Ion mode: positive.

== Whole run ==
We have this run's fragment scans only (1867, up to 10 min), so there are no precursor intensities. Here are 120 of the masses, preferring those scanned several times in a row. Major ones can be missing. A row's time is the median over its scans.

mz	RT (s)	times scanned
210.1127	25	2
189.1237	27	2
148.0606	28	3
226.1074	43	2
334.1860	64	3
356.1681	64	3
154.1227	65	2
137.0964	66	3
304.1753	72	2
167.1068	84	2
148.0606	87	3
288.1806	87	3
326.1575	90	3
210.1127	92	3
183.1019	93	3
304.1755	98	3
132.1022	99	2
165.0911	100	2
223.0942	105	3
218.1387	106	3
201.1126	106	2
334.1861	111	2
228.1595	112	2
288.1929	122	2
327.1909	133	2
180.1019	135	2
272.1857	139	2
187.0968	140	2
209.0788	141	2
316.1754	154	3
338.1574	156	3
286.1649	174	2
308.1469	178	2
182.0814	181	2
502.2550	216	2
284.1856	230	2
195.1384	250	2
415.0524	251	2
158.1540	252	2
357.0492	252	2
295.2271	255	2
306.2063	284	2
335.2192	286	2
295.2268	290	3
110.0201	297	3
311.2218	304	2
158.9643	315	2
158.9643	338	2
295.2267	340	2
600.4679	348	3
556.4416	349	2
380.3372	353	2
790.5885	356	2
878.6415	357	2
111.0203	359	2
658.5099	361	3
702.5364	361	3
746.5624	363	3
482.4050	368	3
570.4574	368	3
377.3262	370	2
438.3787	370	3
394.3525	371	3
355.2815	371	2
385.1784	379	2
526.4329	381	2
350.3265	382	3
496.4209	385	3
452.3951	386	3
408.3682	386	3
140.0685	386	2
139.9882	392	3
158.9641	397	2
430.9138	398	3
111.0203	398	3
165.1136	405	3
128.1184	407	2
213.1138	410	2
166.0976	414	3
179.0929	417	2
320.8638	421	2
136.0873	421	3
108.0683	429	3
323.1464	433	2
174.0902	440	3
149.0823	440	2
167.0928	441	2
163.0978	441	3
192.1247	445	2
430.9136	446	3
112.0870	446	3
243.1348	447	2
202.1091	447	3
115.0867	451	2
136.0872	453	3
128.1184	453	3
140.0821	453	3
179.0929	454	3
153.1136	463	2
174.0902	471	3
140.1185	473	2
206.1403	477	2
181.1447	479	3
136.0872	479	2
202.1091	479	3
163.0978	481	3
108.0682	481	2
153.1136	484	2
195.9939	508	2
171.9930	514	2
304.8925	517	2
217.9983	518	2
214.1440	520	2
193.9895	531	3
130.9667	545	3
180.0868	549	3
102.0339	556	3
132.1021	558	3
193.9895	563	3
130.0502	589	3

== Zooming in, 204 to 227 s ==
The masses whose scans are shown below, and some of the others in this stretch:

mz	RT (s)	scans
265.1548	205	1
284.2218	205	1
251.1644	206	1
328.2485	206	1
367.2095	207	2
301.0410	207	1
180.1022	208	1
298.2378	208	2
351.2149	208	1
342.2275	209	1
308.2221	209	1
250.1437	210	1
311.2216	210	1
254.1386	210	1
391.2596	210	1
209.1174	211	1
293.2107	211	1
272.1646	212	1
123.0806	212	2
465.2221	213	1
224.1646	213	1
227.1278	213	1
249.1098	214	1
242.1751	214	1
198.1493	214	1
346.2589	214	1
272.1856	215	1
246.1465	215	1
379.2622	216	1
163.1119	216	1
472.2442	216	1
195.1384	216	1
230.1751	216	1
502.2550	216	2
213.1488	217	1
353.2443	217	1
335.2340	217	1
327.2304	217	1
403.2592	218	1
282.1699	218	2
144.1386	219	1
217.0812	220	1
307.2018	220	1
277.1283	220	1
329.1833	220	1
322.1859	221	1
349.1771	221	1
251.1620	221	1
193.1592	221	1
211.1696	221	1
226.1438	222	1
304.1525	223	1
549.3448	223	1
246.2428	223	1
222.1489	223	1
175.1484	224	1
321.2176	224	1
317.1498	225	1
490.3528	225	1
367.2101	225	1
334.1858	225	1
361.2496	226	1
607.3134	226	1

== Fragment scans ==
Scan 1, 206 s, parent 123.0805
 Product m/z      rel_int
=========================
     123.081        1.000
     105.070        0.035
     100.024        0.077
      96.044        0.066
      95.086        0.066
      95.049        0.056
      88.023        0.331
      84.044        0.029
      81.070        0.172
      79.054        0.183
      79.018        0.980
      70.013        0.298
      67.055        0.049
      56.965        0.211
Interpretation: Likely formula C8H10O ([M+H]+, ion C8H11O+).
Peaks:
- m/z 123.081 C8H11O+ precursor
- m/z 95.086 C7H11+ loss of CO
- m/z 95.049 C6H7O+ loss of C2H4
- m/z 81.070 C6H9+ loss of C2H2O
- m/z 79.054 C6H7+ loss of C2H4O
- m/z 79.018 C5H3O+ loss of C3H8
- m/z 67.055 C5H7+ loss of C3H4O

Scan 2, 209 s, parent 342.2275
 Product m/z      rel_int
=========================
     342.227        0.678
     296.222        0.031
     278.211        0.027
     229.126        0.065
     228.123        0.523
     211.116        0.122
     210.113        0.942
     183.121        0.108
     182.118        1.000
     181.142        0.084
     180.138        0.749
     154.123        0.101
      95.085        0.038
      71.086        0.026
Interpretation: Likely formula C18H31NO5 ([M+H]+, ion C18H32NO5+). Class: Carboxylic acids and derivatives.
Peaks:
- m/z 342.227 C18H32NO5+ precursor
- m/z 228.123 C11H18NO4+
- m/z 210.113 C11H16NO3+
- m/z 182.118 C10H16NO2+
- m/z 180.138 C11H18NO+
- m/z 154.123 C9H16NO+

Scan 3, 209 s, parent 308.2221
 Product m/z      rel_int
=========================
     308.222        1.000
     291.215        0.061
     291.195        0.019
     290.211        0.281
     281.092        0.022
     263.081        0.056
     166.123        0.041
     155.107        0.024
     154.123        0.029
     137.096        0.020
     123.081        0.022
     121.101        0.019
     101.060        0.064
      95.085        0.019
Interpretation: The ion is C18H30NO3+.
Peaks:
- m/z 308.222 C18H30NO3+ precursor
- m/z 291.195 C18H27O3+ loss of NH3
- m/z 290.211 C18H28NO2+ loss of H2O
- m/z 166.123 C10H16NO+
- m/z 155.107 C9H15O2+
- m/z 154.123 C9H16NO+
- m/z 137.096 C9H13O+
- m/z 123.081 C8H11O+
- m/z 121.101 C9H13+
- m/z 101.060 C5H9O2+
- m/z 95.085 C7H11+

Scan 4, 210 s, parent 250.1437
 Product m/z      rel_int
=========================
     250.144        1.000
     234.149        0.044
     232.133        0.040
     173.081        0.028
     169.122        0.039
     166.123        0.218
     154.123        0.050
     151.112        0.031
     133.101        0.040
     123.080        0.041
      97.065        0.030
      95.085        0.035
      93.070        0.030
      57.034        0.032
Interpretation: The ion is C14H20NO3+.
Peaks:
- m/z 250.144 C14H20NO3+ precursor
- m/z 232.133 C14H18NO2+ loss of H2O
- m/z 169.122 C10H17O2+ loss of C4H3NO
- m/z 166.123 C10H16NO+ loss of C4H4O2
- m/z 154.123 C9H16NO+ loss of C5H4O2
- m/z 151.112 C10H15O+ loss of C4H5NO2
- m/z 133.101 C10H13+
- m/z 123.080 C8H11O+
- m/z 97.065 C6H9O+
- m/z 95.085 C7H11+
- m/z 93.070 C7H9+
- m/z 57.034 C3H5O+

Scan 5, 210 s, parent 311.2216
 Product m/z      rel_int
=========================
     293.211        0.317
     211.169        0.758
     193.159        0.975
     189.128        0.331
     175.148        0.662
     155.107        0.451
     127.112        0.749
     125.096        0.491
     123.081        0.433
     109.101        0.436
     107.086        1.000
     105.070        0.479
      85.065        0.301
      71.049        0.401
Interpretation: The ion is C18H31O4+.
Peaks:
- m/z 293.211 C18H29O3+ loss of H2O
- m/z 211.169 C13H23O2+
- m/z 193.159 C13H21O+
- m/z 175.148 C13H19+
- m/z 155.107 C9H15O2+
- m/z 127.112 C8H15O+
- m/z 125.096 C8H13O+
- m/z 123.081 C8H11O+
- m/z 109.101 C8H13+
- m/z 107.086 C8H11+
- m/z 105.070 C8H9+
- m/z 85.065 C5H9O+
- m/z 71.049 C4H7O+

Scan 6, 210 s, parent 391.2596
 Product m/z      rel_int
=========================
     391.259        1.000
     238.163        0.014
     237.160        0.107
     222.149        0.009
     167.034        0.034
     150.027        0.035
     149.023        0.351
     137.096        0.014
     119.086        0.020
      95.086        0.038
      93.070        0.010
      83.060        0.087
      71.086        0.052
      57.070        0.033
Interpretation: Formula candidates: C22H35N2O4+ 0.73. Top candidate: [M+H]+ of C22H34N2O4. Assuming C22H35N2O4+: peaks explained: 237.160 C13H21N2O2+, 167.034 C8H7O4+, 149.023 C8H5O3+, 119.086 C9H11+, 95.086 C7H11+, 83.060 C4H7N2+, 71.086 C5H11+, 57.070 C4H9+.

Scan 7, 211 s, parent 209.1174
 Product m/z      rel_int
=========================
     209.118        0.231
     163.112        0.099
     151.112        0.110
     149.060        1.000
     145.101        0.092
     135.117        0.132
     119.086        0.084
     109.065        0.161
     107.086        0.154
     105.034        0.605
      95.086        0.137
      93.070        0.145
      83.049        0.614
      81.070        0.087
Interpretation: The ion is C12H17O3+.
Peaks:
- m/z 209.118 C12H17O3+ precursor
- m/z 163.112 C11H15O+ loss of CH2O2
- m/z 151.112 C10H15O+ loss of C2H2O2
- m/z 149.060 C9H9O2+ loss of C3H8O
- m/z 145.101 C11H13+ loss of CH2O2 + H2O
- m/z 135.117 C10H15+ loss of C2H2O3
- m/z 119.086 C9H11+ loss of C3H6O3
- m/z 109.065 C7H9O+
- m/z 107.086 C8H11+
- m/z 105.034 C7H5O+
- m/z 95.086 C7H11+
- m/z 93.070 C7H9+
- m/z 83.049 C5H7O+
- m/z 81.070 C6H9+

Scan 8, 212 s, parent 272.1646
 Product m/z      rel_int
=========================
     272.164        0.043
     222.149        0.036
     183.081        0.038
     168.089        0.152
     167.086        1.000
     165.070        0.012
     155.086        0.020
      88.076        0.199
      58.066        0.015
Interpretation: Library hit: Diphenhydramine-N-oxide; C17H21NO2; [M+H]+; C[N+](C)([O-])CCOC(c1ccccc1)c1ccccc1.
Peaks:
- m/z 272.164 C17H22NO2+ precursor
- m/z 167.086 C13H11+ from *C(c1ccccc1)c1ccccc1
- m/z 155.086 C12H11+
- m/z 88.076 C4H10NO+ from *CC[N+](C)(C)[O-]
- m/z 58.066 C3H8N+ dimethyliminium

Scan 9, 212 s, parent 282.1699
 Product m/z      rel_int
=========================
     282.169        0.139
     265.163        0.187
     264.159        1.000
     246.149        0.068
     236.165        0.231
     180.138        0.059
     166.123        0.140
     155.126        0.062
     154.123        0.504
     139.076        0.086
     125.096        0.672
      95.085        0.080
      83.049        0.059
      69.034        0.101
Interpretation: Likely formula C15H23NO4 ([M+H]+, ion C15H24NO4+).
Peaks:
- m/z 282.169 C15H24NO4+ precursor
- m/z 264.159 C15H22NO3+ loss of H2O
- m/z 246.149 C15H20NO2+ loss of 2 H2O
- m/z 236.165 C14H22NO2+ loss of CH2O2
- m/z 180.138 C11H18NO+
- m/z 166.123 C10H16NO+
- m/z 154.123 C9H16NO+
- m/z 139.076 C8H11O2+
- m/z 125.096 C8H13O+
- m/z 95.085 C7H11+
- m/z 83.049 C5H7O+
- m/z 69.034 C4H5O+

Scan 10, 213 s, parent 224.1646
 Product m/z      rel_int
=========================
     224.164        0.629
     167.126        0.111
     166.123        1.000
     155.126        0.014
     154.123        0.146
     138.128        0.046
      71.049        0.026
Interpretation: Tentatively 2-(3-oxobutyl)-2-azaspiro[4.5]decan-3-one, CC(=O)CCN1CC2(CCCCC2)CC1=O (C13H21NO2, [M+H]+).
Peaks:
- m/z 224.164 C13H22NO2+ precursor
- m/z 166.123 C10H16NO+ loss of C3H6O
- m/z 154.123 C9H16NO+ loss of C4H6O
- m/z 138.128 C9H16N+ loss of C4H6O2
Possible structures for C13H21NO2 [M+H]+ (probability):
- 0.56 2-(3-oxobutyl)-2-azaspiro[4.5]decan-3-one, CC(=O)CCN1CC2(CCCCC2)CC1=O
- 0.44 something else

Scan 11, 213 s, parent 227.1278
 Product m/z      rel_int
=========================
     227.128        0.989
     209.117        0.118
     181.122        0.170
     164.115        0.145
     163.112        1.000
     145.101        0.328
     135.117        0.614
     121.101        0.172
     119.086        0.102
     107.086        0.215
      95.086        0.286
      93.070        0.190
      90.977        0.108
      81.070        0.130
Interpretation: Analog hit: Dodecanedioic acid | O=C(O)CCCCCCCCCCC(=O)O | [M+H]+ | delta -4.0313 | -H4. Ion C12H19O4+, neutral C12H18O4. The scaffold is a hypothesis.
Peaks:
- m/z 227.128 C12H19O4+ precursor
- m/z 209.117 C12H17O3+ loss of H2O
- m/z 181.122 C11H17O2+ loss of CH2O2
- m/z 163.112 C11H15O+ loss of CH2O2 + H2O
- m/z 145.101 C11H13+
- m/z 135.117 C10H15+ loss of C2H4O4
- m/z 121.101 C9H13+
- m/z 119.086 C9H11+
- m/z 107.086 C8H11+
- m/z 95.086 C7H11+
- m/z 93.070 C7H9+
- m/z 81.070 C6H9+

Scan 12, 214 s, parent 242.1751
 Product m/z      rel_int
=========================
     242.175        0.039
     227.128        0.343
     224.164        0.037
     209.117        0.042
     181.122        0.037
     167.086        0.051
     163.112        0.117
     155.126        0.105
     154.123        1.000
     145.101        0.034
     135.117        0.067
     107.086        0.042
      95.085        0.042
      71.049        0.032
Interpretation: The ion is C13H24NO3+.
Peaks:
- m/z 242.175 C13H24NO3+ precursor
- m/z 163.112 C11H15O+
- m/z 154.123 C9H16NO+ loss of C4H8O2
- m/z 135.117 C10H15+
- m/z 107.086 C8H11+
- m/z 95.085 C7H11+
Possible structures for C13H23NO3 [M+H]+ (probability):
- 0.21 2-[1-[(butanoylamino)methyl]cyclohexyl]acetic acid, CCCC(=O)NCC1(CC(=O)O)CCCCC1
- 0.79 something else

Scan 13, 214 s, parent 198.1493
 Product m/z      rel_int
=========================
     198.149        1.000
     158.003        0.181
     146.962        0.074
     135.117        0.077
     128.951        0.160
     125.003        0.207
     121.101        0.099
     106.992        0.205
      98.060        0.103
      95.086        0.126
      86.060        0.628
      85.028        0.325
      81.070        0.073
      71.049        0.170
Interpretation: The ion is C11H20NO2+.
Peaks:
- m/z 198.149 C11H20NO2+ precursor
- m/z 135.117 C10H15+ loss of CH5NO2
- m/z 121.101 C9H13+ loss of C2H7NO2
- m/z 98.060 C5H8NO+
- m/z 95.086 C7H11+
- m/z 86.060 C4H8NO+
- m/z 85.028 C4H5O2+
- m/z 81.070 C6H9+
- m/z 71.049 C4H7O+

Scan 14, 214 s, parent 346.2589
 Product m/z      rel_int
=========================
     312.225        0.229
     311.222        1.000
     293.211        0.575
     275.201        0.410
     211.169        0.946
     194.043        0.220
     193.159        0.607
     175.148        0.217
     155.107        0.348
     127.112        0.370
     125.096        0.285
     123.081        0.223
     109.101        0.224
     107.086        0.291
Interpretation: Likely formula C18H32O5 ([M+NH4]+, ion C18H36NO5+).
Peaks:
- m/z 311.222 C18H31O4+ loss of H2O + NH3
- m/z 293.211 C18H29O3+ loss of 2 H2O + NH3
- m/z 275.201 C18H27O2+
- m/z 211.169 C13H23O2+
- m/z 175.148 C13H19+
- m/z 155.107 C9H15O2+
- m/z 127.112 C8H15O+
- m/z 125.096 C8H13O+
- m/z 123.081 C8H11O+
- m/z 109.101 C8H13+
- m/z 107.086 C8H11+

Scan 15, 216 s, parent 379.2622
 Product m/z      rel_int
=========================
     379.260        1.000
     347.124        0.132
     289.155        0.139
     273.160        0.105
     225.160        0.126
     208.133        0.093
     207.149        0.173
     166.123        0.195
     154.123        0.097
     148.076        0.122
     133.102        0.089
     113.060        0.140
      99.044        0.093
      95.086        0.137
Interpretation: Fragments with one fitting formula: 166.123 C10H16NO+, 154.123 C9H16NO+, 133.102 C10H13+, 113.060 C6H9O2+, 99.044 C5H7O2+, 95.086 C7H11+.

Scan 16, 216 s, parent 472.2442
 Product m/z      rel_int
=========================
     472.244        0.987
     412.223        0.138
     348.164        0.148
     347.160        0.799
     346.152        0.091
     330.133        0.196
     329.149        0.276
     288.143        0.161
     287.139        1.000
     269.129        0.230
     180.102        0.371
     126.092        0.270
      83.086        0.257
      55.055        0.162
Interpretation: Likely formula C25H33N3O6 ([M+H]+, ion C25H34N3O6+). Class: Tetrapyrroles and derivatives.
Peaks:
- m/z 472.244 C25H34N3O6+ precursor
- m/z 412.223 C23H30N3O4+ loss of C2H4O2
- m/z 347.160 C18H23N2O5+
- m/z 330.133 C18H20NO5+
- m/z 329.149 C18H21N2O4+
- m/z 287.139 C16H19N2O3+
- m/z 269.129 C16H17N2O2+
- m/z 180.102 C10H14NO2+
- m/z 126.092 C7H12NO+
- m/z 83.086 C6H11+
- m/z 55.055 C4H7+

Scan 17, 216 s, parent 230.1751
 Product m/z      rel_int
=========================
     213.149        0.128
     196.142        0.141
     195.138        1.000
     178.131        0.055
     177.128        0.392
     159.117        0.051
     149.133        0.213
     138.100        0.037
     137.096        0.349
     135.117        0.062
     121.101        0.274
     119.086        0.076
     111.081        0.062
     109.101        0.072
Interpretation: Likely formula C12H20O3 ([M+NH4]+, ion C12H24NO3+). Class: Lactones.
Peaks:
- m/z 213.149 C12H21O3+ loss of NH3
- m/z 195.138 C12H19O2+ loss of H2O + NH3
- m/z 177.128 C12H17O+ loss of 2 H2O + NH3
- m/z 159.117 C12H15+
- m/z 149.133 C11H17+
- m/z 137.096 C9H13O+
- m/z 135.117 C10H15+
- m/z 121.101 C9H13+
- m/z 119.086 C9H11+
- m/z 111.081 C7H11O+
- m/z 109.101 C8H13+

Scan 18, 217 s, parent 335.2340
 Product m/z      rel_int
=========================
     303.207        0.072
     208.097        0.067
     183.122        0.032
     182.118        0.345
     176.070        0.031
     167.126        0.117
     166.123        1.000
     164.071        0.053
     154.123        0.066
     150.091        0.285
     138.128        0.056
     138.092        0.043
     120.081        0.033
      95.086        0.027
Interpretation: Fragments with one fitting formula: 166.123 C10H16NO+, 154.123 C9H16NO+, 150.091 C9H12NO+, 138.128 C9H16N+. Formula candidates: C19H31N2O3+ 0.49.

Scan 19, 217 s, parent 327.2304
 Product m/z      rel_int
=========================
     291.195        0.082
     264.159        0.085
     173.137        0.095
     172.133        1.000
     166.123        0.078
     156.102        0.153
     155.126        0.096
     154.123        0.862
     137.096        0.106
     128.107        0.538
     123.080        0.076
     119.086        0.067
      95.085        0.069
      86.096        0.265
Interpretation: Fragments with one fitting formula: 137.096 C9H13O+, 123.080 C8H11O+, 119.086 C9H11+, 95.085 C7H11+, 86.096 C5H12N+. Possible markers: 86.096 (leucine or isoleucine immonium).

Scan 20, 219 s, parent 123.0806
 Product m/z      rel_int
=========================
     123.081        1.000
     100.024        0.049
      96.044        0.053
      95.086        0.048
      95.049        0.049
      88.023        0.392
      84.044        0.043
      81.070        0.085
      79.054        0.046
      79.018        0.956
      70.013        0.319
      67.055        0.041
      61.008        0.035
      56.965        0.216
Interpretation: Likely formula C8H10O ([M+H]+, ion C8H11O+).
Peaks:
- m/z 123.081 C8H11O+ precursor
- m/z 95.086 C7H11+ loss of CO
- m/z 95.049 C6H7O+ loss of C2H4
- m/z 81.070 C6H9+ loss of C2H2O
- m/z 79.054 C6H7+ loss of C2H4O
- m/z 79.018 C5H3O+ loss of C3H8
- m/z 67.055 C5H7+ loss of C3H4O

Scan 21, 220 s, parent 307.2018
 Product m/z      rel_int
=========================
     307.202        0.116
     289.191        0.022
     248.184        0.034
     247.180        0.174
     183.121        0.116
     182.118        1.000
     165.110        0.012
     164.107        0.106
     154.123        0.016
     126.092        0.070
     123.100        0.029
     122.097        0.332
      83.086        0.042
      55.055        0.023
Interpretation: Best ion formula, uncertain: C17H27N2O3+.
Peaks:
- m/z 307.202 C17H27N2O3+ precursor
- m/z 247.180 C15H23N2O+ loss of C2H4O2
- m/z 182.118 C10H16NO2+
- m/z 164.107 C10H14NO+
- m/z 126.092 C7H12NO+
- m/z 122.097 C8H12N+
- m/z 83.086 C6H11+

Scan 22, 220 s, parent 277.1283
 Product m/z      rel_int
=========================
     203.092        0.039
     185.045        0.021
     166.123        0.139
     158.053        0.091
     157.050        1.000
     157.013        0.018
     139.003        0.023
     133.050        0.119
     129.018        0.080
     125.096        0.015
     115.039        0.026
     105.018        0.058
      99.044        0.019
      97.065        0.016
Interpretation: Neutral formula C12H20O7 ([M+H]+); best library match Triethyl citrate, SMILES CCOC(=O)CC(O)(CC(=O)OCC)C(=O)OCC. (Organic acids and derivatives > Carboxylic acids and derivatives).
Peaks:
- m/z 203.092 C9H15O5+ loss of C3H6O2
- m/z 157.050 C7H9O4+
- m/z 133.050 C5H9O4+
- m/z 129.018 C5H5O4+
- m/z 115.039 C5H7O3+
- m/z 105.018 C3H5O4+

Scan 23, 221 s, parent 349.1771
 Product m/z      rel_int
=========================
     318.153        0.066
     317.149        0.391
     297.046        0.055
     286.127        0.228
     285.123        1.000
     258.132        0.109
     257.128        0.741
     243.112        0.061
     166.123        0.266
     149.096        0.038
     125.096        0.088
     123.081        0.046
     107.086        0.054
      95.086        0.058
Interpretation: Likely formula C18H24N2O5 ([M+H]+, ion C18H25N2O5+).
Peaks:
- m/z 317.149 C17H21N2O4+ loss of CH4O
- m/z 285.123 C16H17N2O3+
- m/z 257.128 C15H17N2O2+ loss of C3H8O3
- m/z 243.112 C14H15N2O2+
- m/z 166.123 C10H16NO+
- m/z 125.096 C8H13O+
- m/z 123.081 C8H11O+
- m/z 107.086 C8H11+
- m/z 95.086 C7H11+

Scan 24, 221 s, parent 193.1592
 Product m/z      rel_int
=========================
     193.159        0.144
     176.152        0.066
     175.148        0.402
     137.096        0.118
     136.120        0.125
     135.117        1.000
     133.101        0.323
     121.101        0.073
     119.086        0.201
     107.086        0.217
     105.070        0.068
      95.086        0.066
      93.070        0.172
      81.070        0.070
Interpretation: Likely formula C13H20O ([M+H]+, ion C13H21O+).
Peaks:
- m/z 193.159 C13H21O+ precursor
- m/z 175.148 C13H19+ loss of H2O
- m/z 137.096 C9H13O+ loss of C4H8
- m/z 135.117 C10H15+ loss of C3H6O
- m/z 133.101 C10H13+ loss of C3H8O
- m/z 121.101 C9H13+ loss of C4H8O
- m/z 119.086 C9H11+ loss of C4H10O
- m/z 107.086 C8H11+ loss of C5H10O
- m/z 105.070 C8H9+ loss of C5H12O
- m/z 95.086 C7H11+ loss of C6H10O
- m/z 93.070 C7H9+
- m/z 81.070 C6H9+
Possible structures for C13H20O [M+H]+ (probability):
- 0.10 Ionone, CC(=O)C=CC1C(C)=CCCC1(C)C
- 0.05 1-(3-methyl-6-prop-1-en-2-ylcyclohex-2-en-1-yl)propan-2-one, C=C(C)C1CCC(C)=CC1CC(C)=O
- 0.04 pseudoionone, CC(=O)C=CC=C(C)CCC=C(C)C
- 0.81 something else

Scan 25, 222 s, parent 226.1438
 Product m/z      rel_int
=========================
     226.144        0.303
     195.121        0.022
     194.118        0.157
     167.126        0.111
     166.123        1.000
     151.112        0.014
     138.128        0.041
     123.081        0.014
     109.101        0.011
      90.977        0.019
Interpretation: Likely formula C12H19NO3 ([M+H]+, ion C12H20NO3+). Class: Carboxylic acids and derivatives.
Peaks:
- m/z 226.144 C12H20NO3+ precursor
- m/z 194.118 C11H16NO2+ loss of CH4O
- m/z 166.123 C10H16NO+ loss of C2H4O2
- m/z 138.128 C9H16N+ loss of C3H4O3
Possible structures for C12H19NO3 [M+H]+ (probability):
- 0.20 methyl 2-(3-oxo-2-azaspiro[4.5]decan-2-yl)acetate, COC(=O)CN1CC2(CCCCC2)CC1=O (in silico)
- 0.80 something else

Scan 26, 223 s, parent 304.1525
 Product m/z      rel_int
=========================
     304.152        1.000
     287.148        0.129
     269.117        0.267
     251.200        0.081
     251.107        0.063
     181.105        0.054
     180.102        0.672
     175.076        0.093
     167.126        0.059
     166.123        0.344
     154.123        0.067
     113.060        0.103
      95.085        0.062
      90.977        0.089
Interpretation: Elutes with scan 9, and together they fit one molecule, C15H23NO4, as [M+H]+ there and [M+Na]+ here. That would make the ion C15H23NNaO4+.
Peaks:
- m/z 304.152 C15H23NNaO4+ precursor
- m/z 287.148 C15H22NNaO3+•
- m/z 180.102 C10H14NO2+
- m/z 175.076 C11H11O2+
- m/z 166.123 C10H16NO+
- m/z 154.123 C9H16NO+
- m/z 113.060 C6H9O2+
- m/z 95.085 C7H11+

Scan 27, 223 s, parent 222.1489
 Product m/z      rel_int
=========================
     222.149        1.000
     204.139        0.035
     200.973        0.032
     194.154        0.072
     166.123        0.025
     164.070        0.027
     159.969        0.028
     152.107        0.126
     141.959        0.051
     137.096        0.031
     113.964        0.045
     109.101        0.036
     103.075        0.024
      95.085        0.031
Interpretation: The ion is C13H20NO2+.
Peaks:
- m/z 222.149 C13H20NO2+ precursor
- m/z 204.139 C13H18NO+ loss of H2O
- m/z 194.154 C12H20NO+ loss of CO
- m/z 166.123 C10H16NO+ loss of C3H4O
- m/z 164.070 C9H10NO2+ loss of C4H10
- m/z 152.107 C9H14NO+ loss of C4H6O
- m/z 137.096 C9H13O+ loss of C4H7NO
- m/z 109.101 C8H13+
- m/z 103.075 C5H11O2+
- m/z 95.085 C7H11+

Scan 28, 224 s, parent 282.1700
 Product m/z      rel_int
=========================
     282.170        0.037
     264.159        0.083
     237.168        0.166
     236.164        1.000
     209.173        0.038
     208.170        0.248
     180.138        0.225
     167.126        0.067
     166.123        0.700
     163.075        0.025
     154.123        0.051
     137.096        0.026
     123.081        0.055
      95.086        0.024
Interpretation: Likely formula C15H23NO4 ([M+H]+, ion C15H24NO4+).
Peaks:
- m/z 282.170 C15H24NO4+ precursor
- m/z 264.159 C15H22NO3+ loss of H2O
- m/z 236.164 C14H22NO2+ loss of CH2O2
- m/z 208.170 C13H22NO+ loss of C2H2O3
- m/z 180.138 C11H18NO+
- m/z 166.123 C10H16NO+
- m/z 154.123 C9H16NO+
- m/z 123.081 C8H11O+

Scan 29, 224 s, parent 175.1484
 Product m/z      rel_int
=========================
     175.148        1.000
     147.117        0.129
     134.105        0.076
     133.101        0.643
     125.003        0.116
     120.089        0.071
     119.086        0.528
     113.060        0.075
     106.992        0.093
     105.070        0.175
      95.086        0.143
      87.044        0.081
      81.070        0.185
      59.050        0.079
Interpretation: Elutes with scan 24, and together they fit one molecule, C13H20O, as [M+H]+ there and [M+H-H2O]+ here. So this ion is probably C13H19+.
Peaks:
- m/z 175.148 C13H19+ precursor
- m/z 147.117 C11H15+ loss of C2H4
- m/z 133.101 C10H13+ loss of C3H6
- m/z 119.086 C9H11+ loss of C4H8
- m/z 105.070 C8H9+ loss of C5H10
- m/z 95.086 C7H11+ loss of C6H8
- m/z 81.070 C6H9+ loss of C7H10

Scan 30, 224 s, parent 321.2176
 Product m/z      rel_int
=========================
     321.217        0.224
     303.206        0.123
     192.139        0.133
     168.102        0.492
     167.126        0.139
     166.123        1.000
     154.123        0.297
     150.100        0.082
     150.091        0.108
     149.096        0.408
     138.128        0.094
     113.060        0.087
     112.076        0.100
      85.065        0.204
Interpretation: Likely formula C18H28N2O3 ([M+H]+, ion C18H29N2O3+).
Peaks:
- m/z 321.217 C18H29N2O3+ precursor
- m/z 303.206 C18H27N2O2+ loss of H2O
- m/z 192.139 C12H18NO+
- m/z 168.102 C9H14NO2+
- m/z 166.123 C10H16NO+
- m/z 154.123 C9H16NO+
- m/z 150.091 C9H12NO+
- m/z 149.096 C10H13O+
- m/z 138.128 C9H16N+
- m/z 113.060 C6H9O2+
- m/z 112.076 C6H10NO+
- m/z 85.065 C5H9O+

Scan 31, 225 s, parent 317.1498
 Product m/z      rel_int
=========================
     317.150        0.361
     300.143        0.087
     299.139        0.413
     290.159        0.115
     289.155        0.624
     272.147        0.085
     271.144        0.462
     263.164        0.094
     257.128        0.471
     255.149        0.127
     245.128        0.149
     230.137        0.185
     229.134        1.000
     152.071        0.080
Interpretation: The ion is C17H21N2O4+. Class: Tetrapyrroles and derivatives.
Peaks:
- m/z 317.150 C17H21N2O4+ precursor
- m/z 299.139 C17H19N2O3+ loss of H2O
- m/z 289.155 C16H21N2O3+ loss of CO
- m/z 271.144 C16H19N2O2+ loss of CH2O2
- m/z 257.128 C15H17N2O2+ loss of C2H4O2
- m/z 255.149 C16H19N2O+ loss of CH2O3
- m/z 245.128 C14H17N2O2+ loss of C3H4O2
- m/z 229.134 C14H17N2O+ loss of C3H4O3
- m/z 152.071 C8H10NO2+

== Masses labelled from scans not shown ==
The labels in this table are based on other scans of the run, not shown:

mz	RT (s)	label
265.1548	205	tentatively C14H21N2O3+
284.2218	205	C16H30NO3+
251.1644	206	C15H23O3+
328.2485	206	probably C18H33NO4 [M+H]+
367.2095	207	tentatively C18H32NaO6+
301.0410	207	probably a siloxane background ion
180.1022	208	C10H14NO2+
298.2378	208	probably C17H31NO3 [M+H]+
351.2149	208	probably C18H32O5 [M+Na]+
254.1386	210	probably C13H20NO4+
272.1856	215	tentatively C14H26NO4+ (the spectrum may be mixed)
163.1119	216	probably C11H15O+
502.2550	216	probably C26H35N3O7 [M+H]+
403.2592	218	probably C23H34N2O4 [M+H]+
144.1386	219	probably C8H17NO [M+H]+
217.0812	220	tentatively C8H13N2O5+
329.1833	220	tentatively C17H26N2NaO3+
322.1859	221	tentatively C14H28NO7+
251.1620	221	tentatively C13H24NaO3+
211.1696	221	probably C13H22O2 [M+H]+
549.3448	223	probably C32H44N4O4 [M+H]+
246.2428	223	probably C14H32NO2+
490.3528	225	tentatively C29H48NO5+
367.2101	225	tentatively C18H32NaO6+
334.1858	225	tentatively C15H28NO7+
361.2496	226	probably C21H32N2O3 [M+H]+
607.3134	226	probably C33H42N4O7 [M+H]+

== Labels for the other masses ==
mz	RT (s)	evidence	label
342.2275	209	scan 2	probably C18H31NO5 [M+H]+
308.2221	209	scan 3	C18H30NO3+
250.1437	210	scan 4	C14H20NO3+
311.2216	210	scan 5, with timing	probably [M+H-H2O]+ of the molecule that gives 346.2589 (C18H32O5)
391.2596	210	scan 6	unknown
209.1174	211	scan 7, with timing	probably [M+H-H2O]+ of the molecule that gives 227.1278 (C12H18O4)
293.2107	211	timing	probably [M+H-2H2O]+ of the molecule that gives 346.2589 (C18H32O5)
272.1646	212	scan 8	putatively Diphenhydramine-N-oxide, C17H21NO2 [M+H]+
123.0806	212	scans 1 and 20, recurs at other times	probably C8H10O [M+H]+ (perhaps background, or a peak's tail)
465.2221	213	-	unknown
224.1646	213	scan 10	tentatively 2-(3-oxobutyl)-2-azaspiro[4.5]decan-3-one, C13H21NO2 [M+H]+
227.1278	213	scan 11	probably C12H18O4 [M+H]+
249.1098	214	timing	probably [M+Na]+ of the molecule that gives 227.1278 (C12H18O4)
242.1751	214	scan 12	C13H24NO3+
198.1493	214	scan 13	C11H20NO2+
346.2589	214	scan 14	probably C18H32O5 [M+NH4]+
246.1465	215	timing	probably [M+Na]+ of the molecule that gives 224.1646 (tentatively 2-(3-oxobutyl)-2-azaspiro[4.5]decan-3-one)
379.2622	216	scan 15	unknown
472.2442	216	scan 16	probably C25H33N3O6 [M+H]+
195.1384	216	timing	probably [M+H-H2O]+ of the molecule that gives 230.1751 (C12H20O3)
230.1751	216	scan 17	probably C12H20O3 [M+NH4]+
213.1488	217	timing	probably [M+H]+ of the molecule that gives 230.1751 (C12H20O3)
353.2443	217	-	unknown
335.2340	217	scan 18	unknown
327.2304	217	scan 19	unknown
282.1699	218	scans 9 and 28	probably C15H23NO4 [M+H]+
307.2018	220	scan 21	tentatively C17H27N2O3+
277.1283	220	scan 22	putatively Triethyl citrate, C12H20O7 [M+H]+, usually a lab contaminant
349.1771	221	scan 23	probably C18H24N2O5 [M+H]+
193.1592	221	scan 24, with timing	probably [M+H-H2O]+ of the molecule that gives 211.1696 (C13H22O2)
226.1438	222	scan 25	probably C12H19NO3 [M+H]+
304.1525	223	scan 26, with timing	probably [M+Na]+ of the molecule that gives 282.1699 (C15H23NO4)
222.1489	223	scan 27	C13H20NO2+
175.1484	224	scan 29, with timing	probably [M+H-2H2O]+ of the molecule that gives 211.1696 (C13H22O2)
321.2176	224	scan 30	probably C18H28N2O3 [M+H]+
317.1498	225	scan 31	C17H21N2O4+

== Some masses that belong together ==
- At 213 s, 2 masses probably come from one molecule, tentatively 2-(3-oxobutyl)-2-azaspiro[4.5]decan-3-one (C13H21NO2): 224.1646 [M+H]+ and 246.1465 [M+Na]+.
- At 213 s, 3 masses probably come from one molecule, C12H18O4: 227.1278 [M+H]+, 249.1098 [M+Na]+ and 209.1174 [M+H-H2O]+.
- At 214 s, 3 masses probably come from one molecule, C18H32O5: 346.2589 [M+NH4]+, 311.2216 [M+H-H2O]+ and 293.2107 [M+H-2H2O]+.
- At 216 s, 3 masses probably come from one molecule, C12H20O3: 230.1751 [M+NH4]+, 213.1488 [M+H]+ and 195.1384 [M+H-H2O]+.
- At 218 s, 2 masses probably come from one molecule, C15H23NO4: 282.1699 [M+H]+ and 304.1525 [M+Na]+.
- At 221 s, 3 masses probably come from one molecule, C13H22O2: 211.1696 [M+H]+, 193.1592 [M+H-H2O]+ and 175.1484 [M+H-2H2O]+.